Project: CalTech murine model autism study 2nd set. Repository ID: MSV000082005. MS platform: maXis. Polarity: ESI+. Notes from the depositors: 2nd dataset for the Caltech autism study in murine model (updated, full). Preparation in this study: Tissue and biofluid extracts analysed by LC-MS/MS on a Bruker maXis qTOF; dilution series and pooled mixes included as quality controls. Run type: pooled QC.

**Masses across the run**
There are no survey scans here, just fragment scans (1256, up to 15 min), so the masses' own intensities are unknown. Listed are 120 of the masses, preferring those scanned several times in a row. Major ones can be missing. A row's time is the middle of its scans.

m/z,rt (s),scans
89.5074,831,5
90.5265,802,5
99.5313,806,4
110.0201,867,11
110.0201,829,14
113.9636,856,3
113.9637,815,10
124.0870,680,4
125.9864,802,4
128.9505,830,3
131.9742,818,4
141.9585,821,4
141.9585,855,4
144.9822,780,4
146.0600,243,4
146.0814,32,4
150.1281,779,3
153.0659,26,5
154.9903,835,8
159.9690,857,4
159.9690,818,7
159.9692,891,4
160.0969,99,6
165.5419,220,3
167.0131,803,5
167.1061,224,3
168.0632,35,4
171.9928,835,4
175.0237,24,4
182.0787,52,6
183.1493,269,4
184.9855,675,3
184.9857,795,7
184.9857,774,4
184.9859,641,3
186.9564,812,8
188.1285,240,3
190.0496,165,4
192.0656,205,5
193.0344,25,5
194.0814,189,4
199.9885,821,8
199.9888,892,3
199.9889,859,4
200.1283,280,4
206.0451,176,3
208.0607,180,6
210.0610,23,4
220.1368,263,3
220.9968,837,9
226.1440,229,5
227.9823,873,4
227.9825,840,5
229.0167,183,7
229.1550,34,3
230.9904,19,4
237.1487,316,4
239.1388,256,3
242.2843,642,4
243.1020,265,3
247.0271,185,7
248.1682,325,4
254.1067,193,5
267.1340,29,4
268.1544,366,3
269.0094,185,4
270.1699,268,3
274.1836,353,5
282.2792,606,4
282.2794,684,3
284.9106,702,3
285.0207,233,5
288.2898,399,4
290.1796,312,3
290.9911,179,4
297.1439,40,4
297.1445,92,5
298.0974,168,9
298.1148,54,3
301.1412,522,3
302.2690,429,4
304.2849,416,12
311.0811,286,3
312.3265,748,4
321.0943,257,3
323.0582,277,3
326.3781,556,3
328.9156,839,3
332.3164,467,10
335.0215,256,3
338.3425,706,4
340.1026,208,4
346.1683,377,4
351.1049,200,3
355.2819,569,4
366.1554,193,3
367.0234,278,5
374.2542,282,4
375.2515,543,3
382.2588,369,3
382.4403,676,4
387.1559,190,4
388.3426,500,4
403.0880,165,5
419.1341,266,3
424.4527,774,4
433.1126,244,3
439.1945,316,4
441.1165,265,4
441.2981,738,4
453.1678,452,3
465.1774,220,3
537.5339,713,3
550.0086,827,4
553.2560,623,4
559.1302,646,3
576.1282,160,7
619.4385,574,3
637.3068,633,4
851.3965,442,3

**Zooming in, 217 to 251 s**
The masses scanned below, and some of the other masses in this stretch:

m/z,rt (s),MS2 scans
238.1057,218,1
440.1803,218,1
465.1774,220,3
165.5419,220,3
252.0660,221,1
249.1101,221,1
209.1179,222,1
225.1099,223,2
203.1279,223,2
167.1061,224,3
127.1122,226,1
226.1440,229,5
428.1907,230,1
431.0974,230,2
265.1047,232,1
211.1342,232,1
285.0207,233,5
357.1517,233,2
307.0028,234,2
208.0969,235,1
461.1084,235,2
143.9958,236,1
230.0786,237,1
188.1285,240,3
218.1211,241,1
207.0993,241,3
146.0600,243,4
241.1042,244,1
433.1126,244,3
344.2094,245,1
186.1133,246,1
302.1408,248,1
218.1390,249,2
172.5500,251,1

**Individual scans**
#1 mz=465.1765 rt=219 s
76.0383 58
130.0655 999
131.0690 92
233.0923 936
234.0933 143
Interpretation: The ion is C24H25N4O6+. Confidence 1.00.
Fragment ions: 233.0923 = C12H13N2O3+; 130.0655 = C9H8N+

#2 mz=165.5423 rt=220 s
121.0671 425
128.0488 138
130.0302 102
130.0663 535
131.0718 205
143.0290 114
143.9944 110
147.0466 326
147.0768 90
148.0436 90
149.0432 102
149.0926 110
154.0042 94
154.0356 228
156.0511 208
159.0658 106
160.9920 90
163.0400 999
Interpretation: No annotation.

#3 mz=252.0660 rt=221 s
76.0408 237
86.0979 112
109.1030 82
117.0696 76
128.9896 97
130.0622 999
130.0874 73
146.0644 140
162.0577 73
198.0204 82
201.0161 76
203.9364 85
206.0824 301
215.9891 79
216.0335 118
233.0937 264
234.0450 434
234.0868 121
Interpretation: Not annotated.

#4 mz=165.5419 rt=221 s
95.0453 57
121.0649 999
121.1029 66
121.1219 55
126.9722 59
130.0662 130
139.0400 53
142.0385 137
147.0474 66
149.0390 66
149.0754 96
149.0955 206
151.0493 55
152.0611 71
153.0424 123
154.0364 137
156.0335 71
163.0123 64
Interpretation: No annotation.

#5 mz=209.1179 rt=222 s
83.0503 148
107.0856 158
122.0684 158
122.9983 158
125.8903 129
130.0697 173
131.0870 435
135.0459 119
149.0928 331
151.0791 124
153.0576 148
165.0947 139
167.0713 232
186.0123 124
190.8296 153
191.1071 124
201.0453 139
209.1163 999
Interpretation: The ion is C12H17O3+.

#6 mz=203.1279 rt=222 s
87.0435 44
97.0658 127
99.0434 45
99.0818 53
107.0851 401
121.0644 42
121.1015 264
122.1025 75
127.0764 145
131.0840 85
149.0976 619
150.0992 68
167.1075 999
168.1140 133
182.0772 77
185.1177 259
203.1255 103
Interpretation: C10H19O4+; most likely C10H18O4 as [M+H]+. No structure assigned. Confidence 0.72.
Fragment ions: 185.1177 = C10H17O3+ (H2O lost); 167.1075 = C10H15O2+ (2 H2O lost); 149.0976 = C10H13O+ (3 H2O lost); 127.0764 = C7H11O2+ (C3H8O2 lost); 121.1015 = C9H13+; 121.0644 = C8H9O+; 107.0851 = C8H11+; 99.0818 = C6H11O+; 99.0434 = C5H7O2+; 97.0658 = C6H9O+; 87.0435 = C4H7O2+

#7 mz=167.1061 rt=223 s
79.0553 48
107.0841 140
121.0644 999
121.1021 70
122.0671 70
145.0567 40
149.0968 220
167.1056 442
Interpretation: Elutes with scan 6, and together they fit one molecule, C10H18O4, as [M+H]+ there and [M+H-2H2O]+ here. So this ion is probably C10H15O2+.
Fragment ions: 167.1056 = C10H15O2+ precursor; 149.0968 = C10H13O+ (H2O lost); 121.1021 = C9H13+ (CH2O2 lost); 121.0644 = C8H9O+ (C2H6O lost); 79.0553 = C6H7+ (C4H8O2 lost)

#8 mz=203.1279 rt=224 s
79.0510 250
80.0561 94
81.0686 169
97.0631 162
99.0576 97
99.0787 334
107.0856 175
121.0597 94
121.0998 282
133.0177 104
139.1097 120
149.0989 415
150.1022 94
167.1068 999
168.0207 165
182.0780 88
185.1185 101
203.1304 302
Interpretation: The ion is C10H19O4+. This scan alone may not settle the call.

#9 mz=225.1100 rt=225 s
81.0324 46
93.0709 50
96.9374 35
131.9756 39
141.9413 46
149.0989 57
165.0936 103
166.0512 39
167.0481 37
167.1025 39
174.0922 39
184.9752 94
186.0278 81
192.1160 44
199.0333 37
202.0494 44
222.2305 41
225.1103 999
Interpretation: Appears at about the same time as scan 6, and together they fit one molecule, C10H18O4, as [M+H]+ there and [M+Na]+ here. The ion is then C10H18NaO4+.

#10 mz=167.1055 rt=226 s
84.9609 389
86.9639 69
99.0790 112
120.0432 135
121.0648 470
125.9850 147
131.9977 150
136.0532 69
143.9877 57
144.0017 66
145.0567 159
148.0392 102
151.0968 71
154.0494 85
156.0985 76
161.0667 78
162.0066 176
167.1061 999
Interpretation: Comes out with scan 6, and together they fit one molecule, C10H18O4, as [M+H]+ there and [M+H-2H2O]+ here. That would make the ion C10H15O2+.

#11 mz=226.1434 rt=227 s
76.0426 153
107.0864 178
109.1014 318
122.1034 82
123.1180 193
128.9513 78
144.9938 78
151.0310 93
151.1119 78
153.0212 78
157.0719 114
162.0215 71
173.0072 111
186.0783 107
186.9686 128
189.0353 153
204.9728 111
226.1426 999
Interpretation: Ion formula probably C12H20NO3+.

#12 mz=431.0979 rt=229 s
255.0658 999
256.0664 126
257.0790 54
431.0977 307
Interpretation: C21H19O10+; most likely C21H18O10 as [M+H]+. No structure assigned. Confidence 0.84. Likely class: Isoflavonoids.
Fragment ions: 431.0977 = C21H19O10+ precursor; 255.0658 = C15H11O4+
Ranked candidates for C21H18O10 [M+H]+: daidzein-7-o-glucuronide, O=C(O)C1OC(Oc2ccc3c(=O)c(-c4ccc(O)cc4)coc3c2)C(O)C(O)C1O: 0.49; Daidzein 4'-O-glucuronide, O=C(O)C1OC(Oc2ccc(-c3coc4cc(O)ccc4c3=O)cc2)C(O)C(O)C1O: 0.06; not listed: 0.45

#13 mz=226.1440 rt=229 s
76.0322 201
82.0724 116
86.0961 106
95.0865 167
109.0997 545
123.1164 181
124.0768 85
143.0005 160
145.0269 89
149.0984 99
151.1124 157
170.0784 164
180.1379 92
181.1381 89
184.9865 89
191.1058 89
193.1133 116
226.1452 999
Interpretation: The ion is C12H20NO3+.

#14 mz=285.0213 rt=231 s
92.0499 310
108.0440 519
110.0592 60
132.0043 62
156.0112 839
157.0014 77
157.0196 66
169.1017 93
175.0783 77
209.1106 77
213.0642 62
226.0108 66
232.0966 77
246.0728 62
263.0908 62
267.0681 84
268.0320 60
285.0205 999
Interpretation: [M+H]+ of C10H9ClN4O2S; best candidate, uncertain: Sulfachloropyridazine, Nc1ccc(S(=O)(=O)Nc2ccc(Cl)nn2)cc1. Confidence 0.57. Likely class: Benzene and substituted derivatives.
Fragment ions: 285.0205 = C10H10ClN4O2S+ precursor; 156.0112 = C6H6NO2S+; 108.0440 = C6H6NO+; 92.0499 = C6H6N+
Ranked candidates for C10H9ClN4O2S [M+H]+: Sulfachloropyridazine, Nc1ccc(S(=O)(=O)Nc2ccc(Cl)nn2)cc1: 0.57; Sulfaclozine, Nc1ccc(S(=O)(=O)Nc2cncc(Cl)n2)cc1: 0.34; sulfachlorpyrazine, Nc1ccc(S(=O)(=O)Nc2cnc(Cl)cn2)cc1: 0.03; not listed: 0.06

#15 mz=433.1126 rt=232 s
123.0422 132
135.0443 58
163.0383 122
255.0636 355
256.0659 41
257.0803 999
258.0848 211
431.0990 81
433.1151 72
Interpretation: Neutral losses: C6H8O6 to 257.0803. Tentative formulas, best first: C15H22N4O9P+ 0.18.

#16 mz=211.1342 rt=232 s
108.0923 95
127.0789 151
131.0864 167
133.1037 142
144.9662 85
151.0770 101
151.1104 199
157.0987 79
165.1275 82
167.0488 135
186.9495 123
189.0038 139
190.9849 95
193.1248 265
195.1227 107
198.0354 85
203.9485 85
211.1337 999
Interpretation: C12H19O3+; most likely C12H18O3 as [M+H]+. No structure assigned.

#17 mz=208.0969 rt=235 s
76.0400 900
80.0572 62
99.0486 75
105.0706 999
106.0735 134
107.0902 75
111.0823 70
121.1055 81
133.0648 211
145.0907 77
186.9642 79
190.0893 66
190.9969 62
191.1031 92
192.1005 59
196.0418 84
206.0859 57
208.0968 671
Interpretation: [M+H]+ of C11H13NO3, probably N-acetylphenylalanine, CC(=O)NC(Cc1ccccc1)C(=O)O. Confidence 0.86. Likely class: Carboxylic acids and derivatives. This scan alone may not settle the call.
Fragment ions: 208.0968 = C11H14NO3+ precursor; 133.0648 = C9H9O+ (C2H5NO2 lost); 105.0706 = C8H9+; 76.0400 = C2H6NO2+
Ranked candidates for C11H13NO3 [M+H]+: N-acetylphenylalanine, CC(=O)NC(Cc1ccccc1)C(=O)O: 0.86; not listed: 0.14

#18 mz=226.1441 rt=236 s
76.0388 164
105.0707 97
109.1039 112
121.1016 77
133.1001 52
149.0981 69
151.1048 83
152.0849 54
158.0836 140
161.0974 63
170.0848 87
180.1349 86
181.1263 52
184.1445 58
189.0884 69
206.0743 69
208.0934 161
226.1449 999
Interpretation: The ion is C12H20NO3+.

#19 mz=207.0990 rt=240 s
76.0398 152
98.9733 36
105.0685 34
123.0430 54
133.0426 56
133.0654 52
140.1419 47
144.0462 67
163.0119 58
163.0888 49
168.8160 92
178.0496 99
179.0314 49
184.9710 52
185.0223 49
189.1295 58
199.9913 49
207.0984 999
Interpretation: Ion formula probably C10H16NaO3+. Another ion of the same compound would help confirm this.

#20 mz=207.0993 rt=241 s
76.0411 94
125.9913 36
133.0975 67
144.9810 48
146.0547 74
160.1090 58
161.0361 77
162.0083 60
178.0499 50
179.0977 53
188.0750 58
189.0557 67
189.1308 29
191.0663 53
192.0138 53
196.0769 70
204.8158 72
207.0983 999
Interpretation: Ion formula probably C10H16NaO3+. Another ion of the same compound would help confirm this.

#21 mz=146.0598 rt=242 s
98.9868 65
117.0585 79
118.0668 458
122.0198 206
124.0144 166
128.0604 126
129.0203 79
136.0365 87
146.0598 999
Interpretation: The ion is C9H8NO+. This scan alone may not settle the call.

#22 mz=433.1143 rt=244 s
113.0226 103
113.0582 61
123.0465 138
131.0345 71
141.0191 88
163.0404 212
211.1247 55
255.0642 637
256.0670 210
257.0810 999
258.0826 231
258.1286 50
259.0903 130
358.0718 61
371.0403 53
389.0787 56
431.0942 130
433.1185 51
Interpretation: Ion formula probably C21H21O10+. Confidence 0.81.
Fragment ions: 433.1185 = C21H21O10+ precursor; 371.0403 = C18H11O9+; 257.0810 = C15H13O4+; 255.0642 = C15H11O4+; 163.0404 = C9H7O3+; 141.0191 = C6H5O4+; 131.0345 = C5H7O4+; 113.0226 = C5H5O3+

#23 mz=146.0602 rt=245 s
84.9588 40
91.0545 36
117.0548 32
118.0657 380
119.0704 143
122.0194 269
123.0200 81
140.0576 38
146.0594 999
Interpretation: The ion is C9H8NO+.

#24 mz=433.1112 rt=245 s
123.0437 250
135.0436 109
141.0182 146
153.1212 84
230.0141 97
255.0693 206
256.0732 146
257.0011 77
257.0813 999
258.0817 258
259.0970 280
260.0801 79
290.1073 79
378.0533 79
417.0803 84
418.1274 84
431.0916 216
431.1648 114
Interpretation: Ion formula probably C21H21O10+. This scan alone may not settle the call. Confidence 0.80.
Fragment ions: 417.0803 = C20H17O10+ (CH4 lost); 259.0970 = C15H15O4+; 257.0813 = C15H13O4+; 256.0732 = C15H12O4+•; 141.0182 = C6H5O4+; 135.0436 = C8H7O2+; 123.0437 = C7H7O2+

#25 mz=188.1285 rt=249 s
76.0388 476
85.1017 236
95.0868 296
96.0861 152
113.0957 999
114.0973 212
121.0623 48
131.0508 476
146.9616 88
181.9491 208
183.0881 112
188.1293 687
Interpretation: C9H18NO3+; most likely C9H17NO3 as [M+H]+. No structure assigned. This scan alone may not settle the call. Confidence 0.82.
Fragment ions: 188.1293 = C9H18NO3+ precursor; 113.0957 = C7H13O+ (C2H5NO2 lost); 95.0868 = C7H11+ (C2H7NO3 lost); 85.1017 = C6H13+; 76.0388 = C2H6NO2+
Ranked candidates for C9H17NO3 [M+H]+: 4-oxo-4-(pentylamino)butanoic acid, CCCCCNC(=O)CCC(=O)O: 0.34; not listed: 0.66

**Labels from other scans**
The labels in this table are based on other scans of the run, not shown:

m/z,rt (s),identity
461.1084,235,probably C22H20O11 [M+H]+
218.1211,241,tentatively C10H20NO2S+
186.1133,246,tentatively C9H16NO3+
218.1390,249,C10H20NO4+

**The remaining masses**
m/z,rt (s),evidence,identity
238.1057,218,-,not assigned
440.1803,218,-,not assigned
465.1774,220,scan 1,C24H25N4O6+
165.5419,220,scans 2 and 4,not assigned
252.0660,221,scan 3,not assigned
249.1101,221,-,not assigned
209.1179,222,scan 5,probably C12H17O3+
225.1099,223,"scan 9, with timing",probably [M+Na]+ of the molecule that gives 203.1279 (C10H18O4)
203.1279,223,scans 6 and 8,probably C10H18O4 [M+H]+
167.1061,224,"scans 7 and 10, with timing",probably [M+H-2H2O]+ of the molecule that gives 203.1279 (C10H18O4)
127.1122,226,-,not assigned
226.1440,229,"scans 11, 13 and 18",tentatively C12H20NO3+
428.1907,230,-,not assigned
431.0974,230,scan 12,probably C21H18O10 [M+H]+
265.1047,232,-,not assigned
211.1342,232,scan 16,probably C12H18O3 [M+H]+
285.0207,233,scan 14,"tentatively Sulfachloropyridazine, C10H9ClN4O2S [M+H]+, often an added standard"
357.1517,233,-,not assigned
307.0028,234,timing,"probably [M+Na]+ of the molecule that gives 285.0207 (tentatively Sulfachloropyridazine), often an added standard"
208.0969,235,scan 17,"likely N-acetylphenylalanine, C11H13NO3 [M+H]+"
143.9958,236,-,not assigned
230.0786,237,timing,probably [M+Na]+ of the molecule that gives 208.0969 (likely N-acetylphenylalanine)
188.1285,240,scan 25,probably C9H17NO3 [M+H]+
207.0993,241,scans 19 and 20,tentatively C10H16NaO3+
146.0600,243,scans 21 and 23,probably C9H8NO+
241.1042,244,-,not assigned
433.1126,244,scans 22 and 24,tentatively C21H21O10+
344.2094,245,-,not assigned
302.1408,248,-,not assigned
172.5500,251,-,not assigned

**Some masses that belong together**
- At 223 s, 3 masses probably come from one molecule, C10H18O4: 203.1279 [M+H]+, 225.1099 [M+Na]+ and 167.1061 [M+H-2H2O]+.
- At 233 s, 2 masses probably come from one molecule, tentatively Sulfachloropyridazine (C10H9ClN4O2S), often an added standard: 285.0207 [M+H]+ and 307.0028 [M+Na]+.
- At 235 s, 2 masses probably come from one molecule, likely N-acetylphenylalanine (C11H13NO3): 208.0969 [M+H]+ and 230.0786 [M+Na]+.